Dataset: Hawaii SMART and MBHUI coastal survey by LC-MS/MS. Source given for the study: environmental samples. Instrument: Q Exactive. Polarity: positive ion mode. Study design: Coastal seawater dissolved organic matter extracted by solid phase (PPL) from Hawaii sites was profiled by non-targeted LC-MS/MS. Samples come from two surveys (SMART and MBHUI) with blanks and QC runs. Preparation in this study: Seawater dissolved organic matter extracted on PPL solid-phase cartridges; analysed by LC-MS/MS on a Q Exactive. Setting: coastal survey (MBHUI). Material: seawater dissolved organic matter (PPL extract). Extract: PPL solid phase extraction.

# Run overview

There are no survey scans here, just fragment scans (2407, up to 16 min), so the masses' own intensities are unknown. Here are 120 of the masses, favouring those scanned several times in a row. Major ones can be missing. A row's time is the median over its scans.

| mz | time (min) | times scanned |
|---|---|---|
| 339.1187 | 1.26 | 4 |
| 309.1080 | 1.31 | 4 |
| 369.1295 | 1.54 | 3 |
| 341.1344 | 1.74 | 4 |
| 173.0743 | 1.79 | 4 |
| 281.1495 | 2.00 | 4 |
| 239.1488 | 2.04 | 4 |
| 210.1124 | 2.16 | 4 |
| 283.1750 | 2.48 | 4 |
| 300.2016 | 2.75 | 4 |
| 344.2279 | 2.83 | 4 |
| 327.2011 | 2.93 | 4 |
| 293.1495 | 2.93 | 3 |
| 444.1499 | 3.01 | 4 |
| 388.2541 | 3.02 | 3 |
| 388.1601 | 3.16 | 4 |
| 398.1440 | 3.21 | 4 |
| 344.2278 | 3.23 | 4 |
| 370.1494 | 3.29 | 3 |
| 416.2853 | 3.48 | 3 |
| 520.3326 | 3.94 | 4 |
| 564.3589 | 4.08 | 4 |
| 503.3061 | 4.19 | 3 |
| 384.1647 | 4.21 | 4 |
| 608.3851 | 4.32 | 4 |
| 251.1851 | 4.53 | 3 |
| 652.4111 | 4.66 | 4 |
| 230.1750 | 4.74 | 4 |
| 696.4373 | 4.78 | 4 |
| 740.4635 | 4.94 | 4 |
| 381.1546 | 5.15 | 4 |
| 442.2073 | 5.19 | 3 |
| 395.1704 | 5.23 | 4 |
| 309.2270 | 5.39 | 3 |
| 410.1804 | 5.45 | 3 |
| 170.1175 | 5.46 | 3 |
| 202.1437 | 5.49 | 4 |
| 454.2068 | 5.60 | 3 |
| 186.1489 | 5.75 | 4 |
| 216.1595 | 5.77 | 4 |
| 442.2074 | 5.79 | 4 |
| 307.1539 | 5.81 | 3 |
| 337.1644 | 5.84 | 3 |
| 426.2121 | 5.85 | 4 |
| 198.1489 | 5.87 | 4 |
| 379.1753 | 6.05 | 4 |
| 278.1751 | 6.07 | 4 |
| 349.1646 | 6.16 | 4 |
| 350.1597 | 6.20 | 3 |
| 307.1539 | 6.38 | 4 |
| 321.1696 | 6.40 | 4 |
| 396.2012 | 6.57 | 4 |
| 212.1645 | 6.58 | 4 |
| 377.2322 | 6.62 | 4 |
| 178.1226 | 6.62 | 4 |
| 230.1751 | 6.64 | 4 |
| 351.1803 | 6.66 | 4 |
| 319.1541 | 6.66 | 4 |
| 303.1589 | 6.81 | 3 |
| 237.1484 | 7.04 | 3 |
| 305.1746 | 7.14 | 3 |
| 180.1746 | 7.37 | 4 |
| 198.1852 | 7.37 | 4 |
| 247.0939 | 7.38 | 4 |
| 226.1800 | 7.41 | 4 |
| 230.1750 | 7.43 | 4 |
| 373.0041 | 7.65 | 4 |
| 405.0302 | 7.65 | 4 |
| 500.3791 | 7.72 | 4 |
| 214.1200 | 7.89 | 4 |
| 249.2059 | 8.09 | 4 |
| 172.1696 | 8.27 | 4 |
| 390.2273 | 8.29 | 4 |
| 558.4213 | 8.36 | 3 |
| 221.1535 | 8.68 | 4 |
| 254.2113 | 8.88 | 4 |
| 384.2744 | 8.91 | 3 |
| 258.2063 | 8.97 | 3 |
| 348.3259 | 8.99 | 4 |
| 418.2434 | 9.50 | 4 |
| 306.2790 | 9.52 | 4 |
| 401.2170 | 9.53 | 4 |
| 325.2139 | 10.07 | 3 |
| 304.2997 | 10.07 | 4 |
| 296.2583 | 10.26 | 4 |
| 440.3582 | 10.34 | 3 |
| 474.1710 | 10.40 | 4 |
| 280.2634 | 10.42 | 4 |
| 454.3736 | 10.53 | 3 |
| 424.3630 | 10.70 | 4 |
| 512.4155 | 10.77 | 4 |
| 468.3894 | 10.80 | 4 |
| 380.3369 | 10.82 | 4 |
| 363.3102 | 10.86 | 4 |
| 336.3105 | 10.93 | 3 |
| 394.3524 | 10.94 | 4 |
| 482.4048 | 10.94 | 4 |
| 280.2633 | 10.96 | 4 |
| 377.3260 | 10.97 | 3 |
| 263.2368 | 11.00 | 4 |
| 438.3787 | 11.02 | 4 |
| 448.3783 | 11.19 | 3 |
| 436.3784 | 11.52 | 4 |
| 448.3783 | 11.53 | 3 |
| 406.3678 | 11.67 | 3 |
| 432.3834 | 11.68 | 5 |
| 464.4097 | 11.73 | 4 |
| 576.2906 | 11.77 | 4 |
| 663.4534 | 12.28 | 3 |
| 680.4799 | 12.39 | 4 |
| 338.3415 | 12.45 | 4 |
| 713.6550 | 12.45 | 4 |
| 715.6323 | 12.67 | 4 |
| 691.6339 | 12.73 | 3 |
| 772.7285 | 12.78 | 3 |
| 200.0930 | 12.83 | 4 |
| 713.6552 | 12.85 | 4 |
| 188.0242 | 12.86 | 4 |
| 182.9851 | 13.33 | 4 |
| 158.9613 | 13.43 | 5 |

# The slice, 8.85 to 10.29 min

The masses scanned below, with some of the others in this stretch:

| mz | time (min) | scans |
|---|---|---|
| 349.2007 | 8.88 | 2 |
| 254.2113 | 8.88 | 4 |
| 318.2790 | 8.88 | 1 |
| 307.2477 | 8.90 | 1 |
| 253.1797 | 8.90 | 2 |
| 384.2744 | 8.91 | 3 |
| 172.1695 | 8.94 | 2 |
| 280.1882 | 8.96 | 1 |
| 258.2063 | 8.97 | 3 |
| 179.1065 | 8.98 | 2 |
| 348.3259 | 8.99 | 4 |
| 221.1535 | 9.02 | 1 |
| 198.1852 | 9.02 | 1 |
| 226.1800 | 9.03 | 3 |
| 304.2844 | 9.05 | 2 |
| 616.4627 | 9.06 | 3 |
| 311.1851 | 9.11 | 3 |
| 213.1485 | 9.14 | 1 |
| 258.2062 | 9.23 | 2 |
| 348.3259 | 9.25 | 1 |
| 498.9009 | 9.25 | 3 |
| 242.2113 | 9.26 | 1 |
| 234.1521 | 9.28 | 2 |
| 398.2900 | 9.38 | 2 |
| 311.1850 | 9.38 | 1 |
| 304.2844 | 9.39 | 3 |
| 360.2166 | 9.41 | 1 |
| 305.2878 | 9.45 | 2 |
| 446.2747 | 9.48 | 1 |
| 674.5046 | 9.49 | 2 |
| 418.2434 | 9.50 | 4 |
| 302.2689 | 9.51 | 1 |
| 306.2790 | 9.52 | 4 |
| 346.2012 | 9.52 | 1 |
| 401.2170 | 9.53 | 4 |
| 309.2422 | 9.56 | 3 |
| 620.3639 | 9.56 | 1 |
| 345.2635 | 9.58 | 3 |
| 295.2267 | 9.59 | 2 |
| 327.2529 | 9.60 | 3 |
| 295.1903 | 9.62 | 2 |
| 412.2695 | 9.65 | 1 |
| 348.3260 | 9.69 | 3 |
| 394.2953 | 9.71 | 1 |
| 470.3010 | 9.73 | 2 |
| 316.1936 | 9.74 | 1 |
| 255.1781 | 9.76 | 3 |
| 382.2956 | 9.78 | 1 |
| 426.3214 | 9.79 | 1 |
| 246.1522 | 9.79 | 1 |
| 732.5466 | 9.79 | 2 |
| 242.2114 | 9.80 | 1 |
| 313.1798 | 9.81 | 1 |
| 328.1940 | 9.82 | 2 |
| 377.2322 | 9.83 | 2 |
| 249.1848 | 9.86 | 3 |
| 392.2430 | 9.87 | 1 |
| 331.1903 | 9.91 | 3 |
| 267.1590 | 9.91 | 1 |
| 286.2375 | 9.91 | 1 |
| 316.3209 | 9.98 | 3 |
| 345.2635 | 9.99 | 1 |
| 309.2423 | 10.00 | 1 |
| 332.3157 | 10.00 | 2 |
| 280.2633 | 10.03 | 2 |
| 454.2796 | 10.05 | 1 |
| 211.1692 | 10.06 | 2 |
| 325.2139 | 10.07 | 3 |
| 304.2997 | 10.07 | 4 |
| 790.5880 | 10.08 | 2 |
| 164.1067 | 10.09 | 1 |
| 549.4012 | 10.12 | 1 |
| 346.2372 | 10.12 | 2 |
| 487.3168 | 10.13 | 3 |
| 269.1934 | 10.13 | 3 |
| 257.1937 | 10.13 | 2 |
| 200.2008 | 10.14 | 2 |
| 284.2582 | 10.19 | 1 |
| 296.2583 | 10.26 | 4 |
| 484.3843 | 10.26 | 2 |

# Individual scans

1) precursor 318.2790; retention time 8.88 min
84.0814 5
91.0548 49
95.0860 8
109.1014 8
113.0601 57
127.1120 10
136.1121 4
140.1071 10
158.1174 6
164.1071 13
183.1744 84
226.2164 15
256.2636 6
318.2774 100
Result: By mass alone: 164.1071 C10H14NO+, 140.1071 C8H14NO+, 127.1120 C8H15O+, 113.0601 C6H9O2+, 109.1014 C8H13+, 95.0860 C7H11+, 91.0548 C7H7+, 84.0814 C5H10N+. Commonly read as 91.0548 (benzyl or tropylium), though other structures fit.

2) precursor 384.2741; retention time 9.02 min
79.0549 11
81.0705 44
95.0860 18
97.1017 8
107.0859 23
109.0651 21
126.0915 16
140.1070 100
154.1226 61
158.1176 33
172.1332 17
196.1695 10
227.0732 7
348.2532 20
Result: C21H38NO5+; most likely C21H37NO5 as [M+H]+. No structure assigned. A better scan would help confirm this.
Peaks:
196.1695 C12H22NO+
172.1332 C9H18NO2+
158.1176 C8H16NO2+
154.1226 C9H16NO+
140.1070 C8H14NO+
126.0915 C7H12NO+
109.0651 C7H9O+
107.0859 C8H11+
97.1017 C7H13+
95.0860 C7H11+
81.0705 C6H9+
79.0549 C6H7+

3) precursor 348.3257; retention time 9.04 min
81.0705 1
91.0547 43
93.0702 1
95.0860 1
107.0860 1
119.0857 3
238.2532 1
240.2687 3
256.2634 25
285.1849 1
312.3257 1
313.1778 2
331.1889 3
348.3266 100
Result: C23H42NO+; most likely C23H42NO as [M]+. No structure assigned. Likely class: Benzene and substituted derivatives.
Peaks:
348.3266 C23H42NO+ precursor
256.2634 C16H34NO+ loss of C7H8
240.2687 C16H34N+
119.0857 C9H11+
91.0547 C7H7+

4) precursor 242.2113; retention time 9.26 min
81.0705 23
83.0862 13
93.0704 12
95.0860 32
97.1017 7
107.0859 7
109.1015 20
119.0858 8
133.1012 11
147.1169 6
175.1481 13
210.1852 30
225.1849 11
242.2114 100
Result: Tentatively methyl (Z)-13-aminotridec-8-enoate, COC(=O)CCCCCCC=CCCCCN or a related isomer (C14H27NO2, [M+H]+).
Peaks:
242.2114 C14H28NO2+ precursor
225.1849 C14H25O2+ loss of NH3
210.1852 C13H24NO+ loss of CH4O
175.1481 C13H19+
147.1169 C11H15+
133.1012 C10H13+
119.0858 C9H11+
109.1015 C8H13+
107.0859 C8H11+
97.1017 C7H13+
95.0860 C7H11+
93.0704 C7H9+
83.0862 C6H11+
81.0705 C6H9+

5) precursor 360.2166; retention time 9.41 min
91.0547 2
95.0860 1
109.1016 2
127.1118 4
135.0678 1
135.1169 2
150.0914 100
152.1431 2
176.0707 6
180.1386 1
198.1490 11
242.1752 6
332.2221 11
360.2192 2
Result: Ion formula C21H30NO4+; adduct and structure open.
Peaks:
360.2192 C21H30NO4+ precursor
332.2221 C20H30NO3+ loss of CO
242.1752 C13H24NO3+
198.1490 C11H20NO2+
176.0707 C10H10NO2+
150.0914 C9H12NO+
127.1118 C8H15O+

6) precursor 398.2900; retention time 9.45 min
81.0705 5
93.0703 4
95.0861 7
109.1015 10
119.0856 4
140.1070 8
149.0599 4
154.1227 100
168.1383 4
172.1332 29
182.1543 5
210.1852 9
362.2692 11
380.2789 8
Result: C22H40NO5+; most likely C22H39NO5 as [M+H]+. No structure assigned. Likely class: Fatty Acyls.
Chance of each structure for C22H39NO5 [M+H]+:
O=C(O)CCCCCCCCCCCC(=O)NCC1(CC(=O)O)CCCCC1 (in silico), p=0.10
none of these, p=0.90
Peaks:
362.2692 C22H36NO3+ loss of 2 H2O
210.1852 C13H24NO+
182.1543 C11H20NO+
172.1332 C9H18NO2+
168.1383 C10H18NO+
154.1227 C9H16NO+
149.0599 C9H9O2+
140.1070 C8H14NO+
119.0856 C9H11+
109.1015 C8H13+
95.0861 C7H11+
93.0703 C7H9+
81.0705 C6H9+

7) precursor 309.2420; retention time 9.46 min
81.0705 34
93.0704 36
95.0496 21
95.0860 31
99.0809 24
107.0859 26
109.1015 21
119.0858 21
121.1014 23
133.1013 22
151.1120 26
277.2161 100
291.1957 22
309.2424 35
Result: Ion formula C19H33O3+; adduct and structure open. Likely class: Fatty Acyls.
Peaks:
309.2424 C19H33O3+ precursor
277.2161 C18H29O2+ loss of CH4O
151.1120 C10H15O+
133.1013 C10H13+
121.1014 C9H13+
119.0858 C9H11+
109.1015 C8H13+
107.0859 C8H11+
99.0809 C6H11O+
95.0860 C7H11+
95.0496 C6H7O+
93.0704 C7H9+
81.0705 C6H9+

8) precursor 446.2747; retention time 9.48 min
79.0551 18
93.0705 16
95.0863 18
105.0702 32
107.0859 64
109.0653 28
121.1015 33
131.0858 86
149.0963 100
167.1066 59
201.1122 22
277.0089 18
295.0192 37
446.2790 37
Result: C22H40NO8+; most likely C22H36O8 as [M+NH4]+. No structure assigned.
Peaks:
446.2790 C22H40NO8+ precursor
201.1122 C10H17O4+
167.1066 C10H15O2+
149.0963 C10H13O+
131.0858 C10H11+
121.1015 C9H13+
109.0653 C7H9O+
107.0859 C8H11+
105.0702 C8H9+
95.0863 C7H11+
93.0705 C7H9+
79.0551 C6H7+

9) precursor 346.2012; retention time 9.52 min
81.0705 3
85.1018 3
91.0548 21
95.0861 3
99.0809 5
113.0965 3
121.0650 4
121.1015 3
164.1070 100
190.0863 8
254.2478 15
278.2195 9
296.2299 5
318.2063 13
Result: Ion formula C20H28NO4+; adduct and structure open.
Peaks:
190.0863 C11H12NO2+
164.1070 C10H14NO+
99.0809 C6H11O+
91.0548 C7H7+

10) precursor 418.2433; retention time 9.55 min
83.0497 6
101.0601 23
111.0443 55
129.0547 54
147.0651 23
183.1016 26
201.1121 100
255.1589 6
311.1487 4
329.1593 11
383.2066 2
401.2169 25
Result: Ion formula C20H36NO8+; adduct and structure open.
Peaks:
201.1121 C10H17O4+
183.1016 C10H15O3+
147.0651 C6H11O4+
129.0547 C6H9O3+
111.0443 C6H7O2+
101.0601 C5H9O2+
83.0497 C5H7O+

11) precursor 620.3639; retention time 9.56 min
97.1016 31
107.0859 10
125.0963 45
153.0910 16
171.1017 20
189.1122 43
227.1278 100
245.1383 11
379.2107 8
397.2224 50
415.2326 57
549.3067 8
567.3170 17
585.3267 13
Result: Best ion formula, uncertain: C30H54NO12+.
Peaks:
567.3170 C30H47O10+ loss of 2 H2O + NH3
549.3067 C30H45O9+
397.2224 C21H33O7+
245.1383 C12H21O5+
227.1278 C12H19O4+
189.1122 C9H17O4+
171.1017 C9H15O3+
153.0910 C9H13O2+
125.0963 C8H13O+
107.0859 C8H11+
97.1016 C7H13+

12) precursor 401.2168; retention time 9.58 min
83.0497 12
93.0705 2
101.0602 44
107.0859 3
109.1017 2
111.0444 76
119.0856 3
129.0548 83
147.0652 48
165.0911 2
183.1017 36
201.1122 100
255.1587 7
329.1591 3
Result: Ion formula C20H33O8+; adduct and structure open. Likely class: Carboxylic acids and derivatives.
Peaks:
201.1122 C10H17O4+
183.1017 C10H15O3+
147.0652 C6H11O4+
129.0548 C6H9O3+
111.0444 C6H7O2+
101.0602 C5H9O2+
83.0497 C5H7O+

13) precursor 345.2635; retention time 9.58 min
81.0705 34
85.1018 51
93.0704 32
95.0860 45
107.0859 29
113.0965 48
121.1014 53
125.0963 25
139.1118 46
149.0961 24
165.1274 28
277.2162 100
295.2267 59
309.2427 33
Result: A weak lead: FA 18:1;O3 methyl ester, C19H36O5, [M+H]+.
Peaks:
309.2427 C19H33O3+ loss of 2 H2O
295.2267 C18H31O3+
277.2162 C18H29O2+
165.1274 C11H17O+
149.0961 C10H13O+
139.1118 C9H15O+
125.0963 C8H13O+
121.1014 C9H13+
113.0965 C7H13O+
107.0859 C8H11+
95.0860 C7H11+
93.0704 C7H9+
85.1018 C6H13+
81.0705 C6H9+

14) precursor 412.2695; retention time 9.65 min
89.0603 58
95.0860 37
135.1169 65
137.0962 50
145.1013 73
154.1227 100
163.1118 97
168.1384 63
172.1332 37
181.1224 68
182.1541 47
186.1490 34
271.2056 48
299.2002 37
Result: Ion formula C22H38NO6+; adduct and structure open.
Peaks:
271.2056 C19H27O+
186.1490 C10H20NO2+
182.1541 C11H20NO+
181.1224 C11H17O2+
172.1332 C9H18NO2+
168.1384 C10H18NO+
163.1118 C11H15O+
154.1227 C9H16NO+
145.1013 C11H13+
137.0962 C9H13O+
135.1169 C10H15+
95.0860 C7H11+

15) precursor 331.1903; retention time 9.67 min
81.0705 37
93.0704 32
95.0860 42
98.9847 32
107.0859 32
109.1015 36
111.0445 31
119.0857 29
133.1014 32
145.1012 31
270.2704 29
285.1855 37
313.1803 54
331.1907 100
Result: Ion formula C20H27O4+; adduct and structure open.
Peaks:
331.1907 C20H27O4+ precursor
313.1803 C20H25O3+ loss of H2O
285.1855 C19H25O2+ loss of CH2O2
145.1012 C11H13+
133.1014 C10H13+
119.0857 C9H11+
111.0445 C6H7O2+
109.1015 C8H13+
107.0859 C8H11+
95.0860 C7H11+
93.0704 C7H9+
81.0705 C6H9+

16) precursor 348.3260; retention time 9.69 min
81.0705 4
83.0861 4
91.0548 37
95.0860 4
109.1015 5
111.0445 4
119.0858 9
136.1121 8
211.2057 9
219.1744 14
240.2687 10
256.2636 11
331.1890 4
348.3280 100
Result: Ion formula C23H42NO+; adduct and structure open.
Peaks:
348.3280 C23H42NO+ precursor
256.2636 C16H34NO+ loss of C7H8
240.2687 C16H34N+
219.1744 C15H23O+
211.2057 C14H27O+
136.1121 C9H14N+
119.0858 C9H11+
109.1015 C8H13+
95.0860 C7H11+
91.0548 C7H7+
83.0861 C6H11+
81.0705 C6H9+

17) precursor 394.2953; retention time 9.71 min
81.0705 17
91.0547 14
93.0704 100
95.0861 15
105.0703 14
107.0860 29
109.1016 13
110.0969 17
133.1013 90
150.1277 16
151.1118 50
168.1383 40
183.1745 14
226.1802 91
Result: Ion formula C23H40NO4+; adduct and structure open. Likely class: Fatty Acyls.
Peaks:
226.1802 C13H24NO2+
183.1745 C12H23O+
168.1383 C10H18NO+
151.1118 C10H15O+
150.1277 C10H16N+
133.1013 C10H13+
110.0969 C7H12N+
109.1016 C8H13+
107.0860 C8H11+
105.0703 C8H9+
95.0861 C7H11+
93.0704 C7H9+
91.0547 C7H7+
81.0705 C6H9+

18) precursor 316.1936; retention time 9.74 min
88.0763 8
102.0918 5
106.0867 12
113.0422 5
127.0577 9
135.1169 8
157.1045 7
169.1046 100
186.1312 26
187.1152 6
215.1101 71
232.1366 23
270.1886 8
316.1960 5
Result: C16H30NO3S+; most likely C16H29NO3S as [M+H]+. No structure assigned.
Peaks:
316.1960 C16H30NO3S+ precursor
270.1886 C15H28NOS+ loss of CH2O2
232.1366 C11H22NO2S+ loss of C5H8O
215.1101 C11H19O2S+
187.1152 C10H19OS+
186.1312 C10H20NS+
169.1046 C10H17S+
157.1045 C9H17S+
135.1169 C10H15+
127.0577 C7H11S+
113.0422 C6H9S+
106.0867 C4H12NO2+
102.0918 C5H12NO+
88.0763 C4H10NO+

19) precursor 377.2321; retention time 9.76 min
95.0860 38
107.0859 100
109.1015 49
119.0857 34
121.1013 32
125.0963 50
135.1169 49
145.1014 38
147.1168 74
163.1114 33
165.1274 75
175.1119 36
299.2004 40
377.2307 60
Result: By mass alone: 145.1014 C11H13+, 135.1169 C10H15+, 125.0963 C8H13O+, 121.1013 C9H13+, 119.0857 C9H11+, 109.1015 C8H13+, 107.0859 C8H11+, 95.0860 C7H11+.

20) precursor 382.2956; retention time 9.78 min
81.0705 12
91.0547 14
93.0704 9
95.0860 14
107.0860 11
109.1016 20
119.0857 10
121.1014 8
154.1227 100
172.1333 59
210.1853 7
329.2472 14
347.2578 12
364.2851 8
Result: Ion formula C22H40NO4+; adduct and structure open.
Peaks:
364.2851 C22H38NO3+ loss of H2O
210.1853 C13H24NO+
172.1333 C9H18NO2+
154.1227 C9H16NO+
121.1014 C9H13+
119.0857 C9H11+
109.1016 C8H13+
107.0860 C8H11+
95.0860 C7H11+
93.0704 C7H9+
91.0547 C7H7+
81.0705 C6H9+

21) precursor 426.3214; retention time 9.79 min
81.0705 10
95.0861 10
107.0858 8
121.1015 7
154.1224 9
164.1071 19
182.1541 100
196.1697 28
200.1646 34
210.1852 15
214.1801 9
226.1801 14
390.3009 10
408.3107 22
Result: C24H44NO5+; most likely C24H43NO5 as [M+H]+. No structure assigned.
Peaks:
390.3009 C24H40NO3+ loss of 2 H2O
226.1801 C13H24NO2+
214.1801 C12H24NO2+
210.1852 C13H24NO+
200.1646 C11H22NO2+
196.1697 C12H22NO+
182.1541 C11H20NO+
164.1071 C10H14NO+
154.1224 C9H16NO+
121.1015 C9H13+
107.0858 C8H11+
95.0861 C7H11+
81.0705 C6H9+

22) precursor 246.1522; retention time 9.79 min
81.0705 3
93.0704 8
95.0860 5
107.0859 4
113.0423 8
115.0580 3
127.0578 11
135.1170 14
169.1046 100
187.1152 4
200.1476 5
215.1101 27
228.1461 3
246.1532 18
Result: Ion formula C12H24NO2S+; adduct and structure open. Likely class: Carboxylic acids and derivatives.
Peaks:
246.1532 C12H24NO2S+ precursor
215.1101 C11H19O2S+ loss of CH5N
200.1476 C11H22NS+ loss of CH2O2
187.1152 C10H19OS+ loss of C2H5NO
169.1046 C10H17S+ loss of C2H7NO2
135.1170 C10H15+
127.0578 C7H11S+
113.0423 C6H9S+
107.0859 C8H11+
95.0860 C7H11+
93.0704 C7H9+

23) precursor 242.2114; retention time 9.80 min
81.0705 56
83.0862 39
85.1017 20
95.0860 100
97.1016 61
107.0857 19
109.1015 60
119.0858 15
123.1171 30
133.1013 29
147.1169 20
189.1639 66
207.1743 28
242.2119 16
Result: Ion formula C14H28NO2+; adduct and structure open.
Peaks:
242.2119 C14H28NO2+ precursor
207.1743 C14H23O+ loss of H2O + NH3
189.1639 C14H21+ loss of 2 H2O + NH3
147.1169 C11H15+
133.1013 C10H13+
123.1171 C9H15+
119.0858 C9H11+
109.1015 C8H13+
107.0857 C8H11+
97.1016 C7H13+
95.0860 C7H11+
85.1017 C6H13+
83.0862 C6H11+
81.0705 C6H9+

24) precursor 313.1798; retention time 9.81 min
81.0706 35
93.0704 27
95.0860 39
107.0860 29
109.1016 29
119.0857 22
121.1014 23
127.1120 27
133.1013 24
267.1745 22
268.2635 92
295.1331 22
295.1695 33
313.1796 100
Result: Ion formula C20H25O3+; adduct and structure open.
Peaks:
313.1796 C20H25O3+ precursor
295.1695 C20H23O2+ loss of H2O
267.1745 C19H23O+ loss of CH2O2
133.1013 C10H13+
127.1120 C8H15O+
121.1014 C9H13+
119.0857 C9H11+
109.1016 C8H13+
107.0860 C8H11+
95.0860 C7H11+
93.0704 C7H9+
81.0706 C6H9+

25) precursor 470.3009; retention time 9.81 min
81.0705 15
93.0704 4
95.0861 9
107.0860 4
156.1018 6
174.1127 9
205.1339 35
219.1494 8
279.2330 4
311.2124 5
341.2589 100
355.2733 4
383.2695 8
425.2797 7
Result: C27H40N3O4+; most likely C27H39N3O4 as [M+H]+. No structure assigned.
Chance of each structure for C27H39N3O4 [M+H]+:
2,3-seco-2,3-dioxo-lyngbyatoxin A, C=CC(C)(CCC=C(C)C)c1ccc2c(c1NC=O)C(=O)CC(CO)NC(=O)C(C(C)C)N2C, p=0.29
none of these, p=0.71
Peaks:
383.2695 C24H35N2O2+ loss of C3H5NO2
341.2589 C22H33N2O+
311.2124 C20H27N2O+
279.2330 C18H31O2+
219.1494 C13H19N2O+
205.1339 C12H17N2O+
174.1127 C8H16NO3+
156.1018 C8H14NO2+
107.0860 C8H11+
95.0861 C7H11+
93.0704 C7H9+
81.0705 C6H9+

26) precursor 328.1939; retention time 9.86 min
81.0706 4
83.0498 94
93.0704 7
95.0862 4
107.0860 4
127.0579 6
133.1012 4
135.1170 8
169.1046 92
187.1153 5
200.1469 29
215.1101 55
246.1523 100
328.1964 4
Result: Ion formula C17H30NO3S+; adduct and structure open.
Peaks:
328.1964 C17H30NO3S+ precursor
246.1523 C12H24NO2S+ loss of C5H6O
215.1101 C11H19O2S+
200.1469 C11H22NS+
187.1153 C10H19OS+
169.1046 C10H17S+
135.1170 C10H15+
127.0579 C7H11S+
95.0862 C7H11+
93.0704 C7H9+
83.0498 C5H7O+
81.0706 C6H9+

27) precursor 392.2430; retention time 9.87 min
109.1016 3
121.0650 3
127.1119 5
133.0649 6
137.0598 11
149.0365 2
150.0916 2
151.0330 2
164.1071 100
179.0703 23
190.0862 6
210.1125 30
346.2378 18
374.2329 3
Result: C22H34NO5+; most likely C22H33NO5 as [M+H]+. No structure assigned.
Peaks:
346.2378 C21H32NO3+ loss of CH2O2
210.1125 C11H16NO3+
190.0862 C11H12NO2+
179.0703 C10H11O3+
164.1071 C10H14NO+
137.0598 C8H9O2+
133.0649 C9H9O+
127.1119 C8H15O+

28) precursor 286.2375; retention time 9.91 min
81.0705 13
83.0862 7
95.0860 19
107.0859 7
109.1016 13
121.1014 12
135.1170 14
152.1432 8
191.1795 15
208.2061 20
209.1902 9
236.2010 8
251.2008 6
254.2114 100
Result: C16H32NO3+; most likely C16H31NO3 as [M+H]+. No structure assigned.
Peaks:
254.2114 C15H28NO2+ loss of CH4O
251.2008 C16H27O2+ loss of H2O + NH3
236.2010 C15H26NO+
209.1902 C14H25O+ loss of C2H7NO2
208.2061 C14H26N+ loss of C2H6O3
191.1795 C14H23+
152.1432 C10H18N+
135.1170 C10H15+
121.1014 C9H13+
109.1016 C8H13+
107.0859 C8H11+
95.0860 C7H11+
83.0862 C6H11+
81.0705 C6H9+

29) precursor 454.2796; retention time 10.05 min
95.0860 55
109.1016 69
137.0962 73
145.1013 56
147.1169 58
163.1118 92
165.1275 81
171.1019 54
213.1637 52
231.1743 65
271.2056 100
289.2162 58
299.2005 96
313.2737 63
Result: C24H40NO7+; most likely C24H36O7 as [M+NH4]+. No structure assigned.
Peaks:
313.2737 C19H37O3+
289.2162 C19H29O2+
271.2056 C19H27O+
231.1743 C16H23O+
213.1637 C16H21+
171.1019 C9H15O3+
165.1275 C11H17O+
163.1118 C11H15O+
147.1169 C11H15+
145.1013 C11H13+
137.0962 C9H13O+
109.1016 C8H13+
95.0860 C7H11+

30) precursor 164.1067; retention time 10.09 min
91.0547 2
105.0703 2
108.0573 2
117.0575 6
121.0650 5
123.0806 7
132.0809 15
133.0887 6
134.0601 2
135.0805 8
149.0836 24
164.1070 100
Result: Ion formula C10H14NO+; adduct and structure open. Likely class: Phenol ethers.
Peaks:
164.1070 C10H14NO+ precursor
149.0836 C9H11NO+•
135.0805 C9H11O+ loss of CH3N
134.0601 C8H8NO+ loss of C2H6
132.0809 C9H10N+ loss of CH4O
123.0806 C8H11O+ loss of C2H3N
121.0650 C8H9O+ loss of C2H5N
117.0575 C8H7N+•
108.0573 C7H8O+•
105.0703 C8H9+ loss of C2H5NO
91.0547 C7H7+ loss of C3H7NO

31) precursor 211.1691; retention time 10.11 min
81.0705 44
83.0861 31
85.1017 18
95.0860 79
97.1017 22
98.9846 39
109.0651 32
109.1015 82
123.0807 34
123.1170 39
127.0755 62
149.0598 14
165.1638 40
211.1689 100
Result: C13H23O2+; most likely C13H22O2 as [M+H]+. No structure assigned.
Peaks:
211.1689 C13H23O2+ precursor
165.1638 C12H21+ loss of CH2O2
127.0755 C7H11O2+ loss of C6H12
123.1170 C9H15+ loss of C4H8O2
123.0807 C8H11O+ loss of C5H12O
109.1015 C8H13+
109.0651 C7H9O+
97.1017 C7H13+
95.0860 C7H11+
85.1017 C6H13+
83.0861 C6H11+
81.0705 C6H9+

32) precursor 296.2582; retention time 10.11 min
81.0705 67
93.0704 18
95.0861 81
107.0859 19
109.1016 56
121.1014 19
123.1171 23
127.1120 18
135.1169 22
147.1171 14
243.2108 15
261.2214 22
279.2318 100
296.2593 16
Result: Ion formula C18H34NO2+; adduct and structure open.
Peaks:
296.2593 C18H34NO2+ precursor
279.2318 C18H31O2+ loss of NH3
261.2214 C18H29O+ loss of H2O + NH3
243.2108 C18H27+ loss of 2 H2O + NH3
147.1171 C11H15+
135.1169 C10H15+
127.1120 C8H15O+
123.1171 C9H15+
121.1014 C9H13+
109.1016 C8H13+
107.0859 C8H11+
95.0861 C7H11+
93.0704 C7H9+
81.0705 C6H9+

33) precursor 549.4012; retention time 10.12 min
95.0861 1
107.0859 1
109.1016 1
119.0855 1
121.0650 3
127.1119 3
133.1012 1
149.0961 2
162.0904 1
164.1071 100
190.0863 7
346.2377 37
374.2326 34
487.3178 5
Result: Best ion formula, uncertain: C30H53N4O5+.
Peaks:
374.2326 C20H30N4O3+•
190.0863 C11H12NO2+
164.1071 C10H14NO+

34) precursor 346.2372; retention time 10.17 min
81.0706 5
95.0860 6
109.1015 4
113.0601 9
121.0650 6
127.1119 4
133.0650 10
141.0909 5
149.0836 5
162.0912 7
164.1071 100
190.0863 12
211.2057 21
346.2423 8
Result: The ion is best explained as C21H32NO3+.
Peaks:
346.2423 C21H32NO3+ precursor
211.2057 C14H27O+
190.0863 C11H12NO2+
164.1071 C10H14NO+
162.0912 C10H12NO+
141.0909 C8H13O2+
133.0650 C9H9O+
121.0650 C8H9O+
113.0601 C6H9O2+
109.1015 C8H13+
95.0860 C7H11+
81.0706 C6H9+

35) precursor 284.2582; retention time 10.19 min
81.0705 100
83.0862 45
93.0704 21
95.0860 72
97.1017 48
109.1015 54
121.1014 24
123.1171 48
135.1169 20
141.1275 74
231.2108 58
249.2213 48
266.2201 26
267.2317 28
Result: Ion formula C17H34NO2+; adduct and structure open.
Peaks:
267.2317 C17H31O2+ loss of NH3
249.2213 C17H29O+ loss of H2O + NH3
231.2108 C17H27+ loss of 2 H2O + NH3
141.1275 C9H17O+
135.1169 C10H15+
123.1171 C9H15+
121.1014 C9H13+
109.1015 C8H13+
97.1017 C7H13+
95.0860 C7H11+
93.0704 C7H9+
83.0862 C6H11+
81.0705 C6H9+

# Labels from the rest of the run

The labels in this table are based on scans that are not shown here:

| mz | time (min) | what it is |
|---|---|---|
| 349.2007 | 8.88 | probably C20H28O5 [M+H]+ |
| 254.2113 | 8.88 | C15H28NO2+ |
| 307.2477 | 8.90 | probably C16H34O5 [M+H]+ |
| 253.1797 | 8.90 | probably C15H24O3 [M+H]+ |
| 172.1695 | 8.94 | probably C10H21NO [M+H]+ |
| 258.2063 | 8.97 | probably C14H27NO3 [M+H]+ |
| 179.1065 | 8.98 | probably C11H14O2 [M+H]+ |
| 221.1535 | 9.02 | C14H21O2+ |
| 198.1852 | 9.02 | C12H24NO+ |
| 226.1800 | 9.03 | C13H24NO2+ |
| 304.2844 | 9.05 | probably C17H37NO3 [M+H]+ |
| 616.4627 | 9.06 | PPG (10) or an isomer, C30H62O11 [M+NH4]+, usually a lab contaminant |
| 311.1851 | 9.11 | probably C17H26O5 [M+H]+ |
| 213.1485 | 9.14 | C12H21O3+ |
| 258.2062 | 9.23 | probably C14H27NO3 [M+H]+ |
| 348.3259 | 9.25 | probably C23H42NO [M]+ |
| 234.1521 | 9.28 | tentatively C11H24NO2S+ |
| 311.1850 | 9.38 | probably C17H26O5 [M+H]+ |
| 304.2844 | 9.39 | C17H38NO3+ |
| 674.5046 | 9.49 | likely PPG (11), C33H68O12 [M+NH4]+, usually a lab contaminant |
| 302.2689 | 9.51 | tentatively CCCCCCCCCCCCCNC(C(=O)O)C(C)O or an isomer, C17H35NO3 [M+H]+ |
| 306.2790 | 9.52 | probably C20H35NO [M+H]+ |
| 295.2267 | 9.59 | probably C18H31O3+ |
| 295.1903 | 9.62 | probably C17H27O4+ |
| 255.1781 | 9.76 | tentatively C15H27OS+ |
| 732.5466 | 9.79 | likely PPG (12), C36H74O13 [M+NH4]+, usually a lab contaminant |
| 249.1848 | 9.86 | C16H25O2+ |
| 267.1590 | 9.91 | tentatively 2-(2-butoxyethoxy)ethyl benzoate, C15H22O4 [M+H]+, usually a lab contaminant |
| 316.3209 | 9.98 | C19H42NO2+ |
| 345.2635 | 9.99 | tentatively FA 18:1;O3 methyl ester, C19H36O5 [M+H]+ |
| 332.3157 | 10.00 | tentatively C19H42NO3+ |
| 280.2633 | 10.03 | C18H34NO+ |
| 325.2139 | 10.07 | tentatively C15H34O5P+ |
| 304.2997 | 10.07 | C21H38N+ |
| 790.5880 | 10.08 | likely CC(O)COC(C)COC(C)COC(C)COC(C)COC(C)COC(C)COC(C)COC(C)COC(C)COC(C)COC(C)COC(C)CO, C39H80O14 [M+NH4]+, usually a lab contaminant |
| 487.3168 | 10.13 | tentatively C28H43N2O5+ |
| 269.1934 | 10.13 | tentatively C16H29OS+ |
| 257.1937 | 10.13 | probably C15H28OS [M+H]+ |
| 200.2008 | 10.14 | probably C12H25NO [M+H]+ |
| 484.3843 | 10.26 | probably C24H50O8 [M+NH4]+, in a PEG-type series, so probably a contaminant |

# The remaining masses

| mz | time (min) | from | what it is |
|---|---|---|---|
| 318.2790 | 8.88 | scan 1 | no label |
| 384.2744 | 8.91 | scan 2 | probably C21H37NO5 [M+H]+ |
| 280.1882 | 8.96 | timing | probably [M+Na]+ of the molecule that gives 258.2063 (C14H27NO3) |
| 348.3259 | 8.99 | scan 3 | probably C23H42NO [M]+ |
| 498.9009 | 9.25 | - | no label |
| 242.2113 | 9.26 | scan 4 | tentatively methyl (Z)-13-aminotridec-8-enoate or an isomer, C14H27NO2 [M+H]+ |
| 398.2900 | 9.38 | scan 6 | probably C22H39NO5 [M+H]+ |
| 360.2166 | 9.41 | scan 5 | C21H30NO4+ |
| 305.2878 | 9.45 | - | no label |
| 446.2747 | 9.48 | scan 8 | probably C22H36O8 [M+NH4]+ |
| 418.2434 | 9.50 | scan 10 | C20H36NO8+ |
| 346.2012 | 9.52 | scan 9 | C20H28NO4+ |
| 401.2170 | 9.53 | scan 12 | C20H33O8+ |
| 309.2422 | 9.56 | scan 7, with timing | probably [M+H-2H2O]+ of the molecule that gives 345.2635 (tentatively FA 18:1;O3 methyl ester) |
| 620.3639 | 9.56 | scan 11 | tentatively C30H54NO12+ |
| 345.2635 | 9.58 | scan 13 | tentatively FA 18:1;O3 methyl ester, C19H36O5 [M+H]+ |
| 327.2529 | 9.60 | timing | probably [M+H-H2O]+ of the molecule that gives 345.2635 (tentatively FA 18:1;O3 methyl ester) |
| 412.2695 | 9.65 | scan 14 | C22H38NO6+ |
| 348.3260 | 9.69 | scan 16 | C23H42NO+ |
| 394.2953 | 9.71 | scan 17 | C23H40NO4+ |
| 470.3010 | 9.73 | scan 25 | probably C27H39N3O4 [M+H]+ |
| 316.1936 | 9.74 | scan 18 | probably C16H29NO3S [M+H]+ |
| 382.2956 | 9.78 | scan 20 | C22H40NO4+ |
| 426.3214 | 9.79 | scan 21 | probably C24H43NO5 [M+H]+ |
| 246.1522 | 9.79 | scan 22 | C12H24NO2S+ |
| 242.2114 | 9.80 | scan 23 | C14H28NO2+ |
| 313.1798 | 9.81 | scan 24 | C20H25O3+ |
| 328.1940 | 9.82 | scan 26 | C17H30NO3S+ |
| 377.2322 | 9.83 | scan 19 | no label |
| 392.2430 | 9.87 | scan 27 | probably C22H33NO5 [M+H]+ |
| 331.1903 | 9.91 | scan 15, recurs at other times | C20H27O4+ (perhaps background, or a peak's tail) |
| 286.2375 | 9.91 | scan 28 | probably C16H31NO3 [M+H]+ |
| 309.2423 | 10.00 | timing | probably [M+H-2H2O]+ of the molecule that gives 345.2635 (tentatively FA 18:1;O3 methyl ester) |
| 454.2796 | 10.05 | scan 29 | probably C24H36O7 [M+NH4]+ |
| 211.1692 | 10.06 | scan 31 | probably C13H22O2 [M+H]+ |
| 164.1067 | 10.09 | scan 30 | C10H14NO+ |
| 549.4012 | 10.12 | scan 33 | tentatively C30H53N4O5+ |
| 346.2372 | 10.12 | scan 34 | C21H32NO3+ |
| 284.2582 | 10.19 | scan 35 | C17H34NO2+ |
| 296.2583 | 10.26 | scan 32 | C18H34NO2+ |

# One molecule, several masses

- At 8.97 min, 2 masses probably come from one molecule, C14H27NO3: 258.2063 [M+H]+ and 280.1882 [M+Na]+.
- At 9.58 min, 3 masses probably come from one molecule, tentatively FA 18:1;O3 methyl ester (C19H36O5): 345.2635 [M+H]+, 327.2529 [M+H-H2O]+ and 309.2422 [M+H-2H2O]+.
- At 9.99 min, 2 masses probably come from one molecule, tentatively FA 18:1;O3 methyl ester (C19H36O5): 345.2635 [M+H]+ and 309.2423 [M+H-2H2O]+.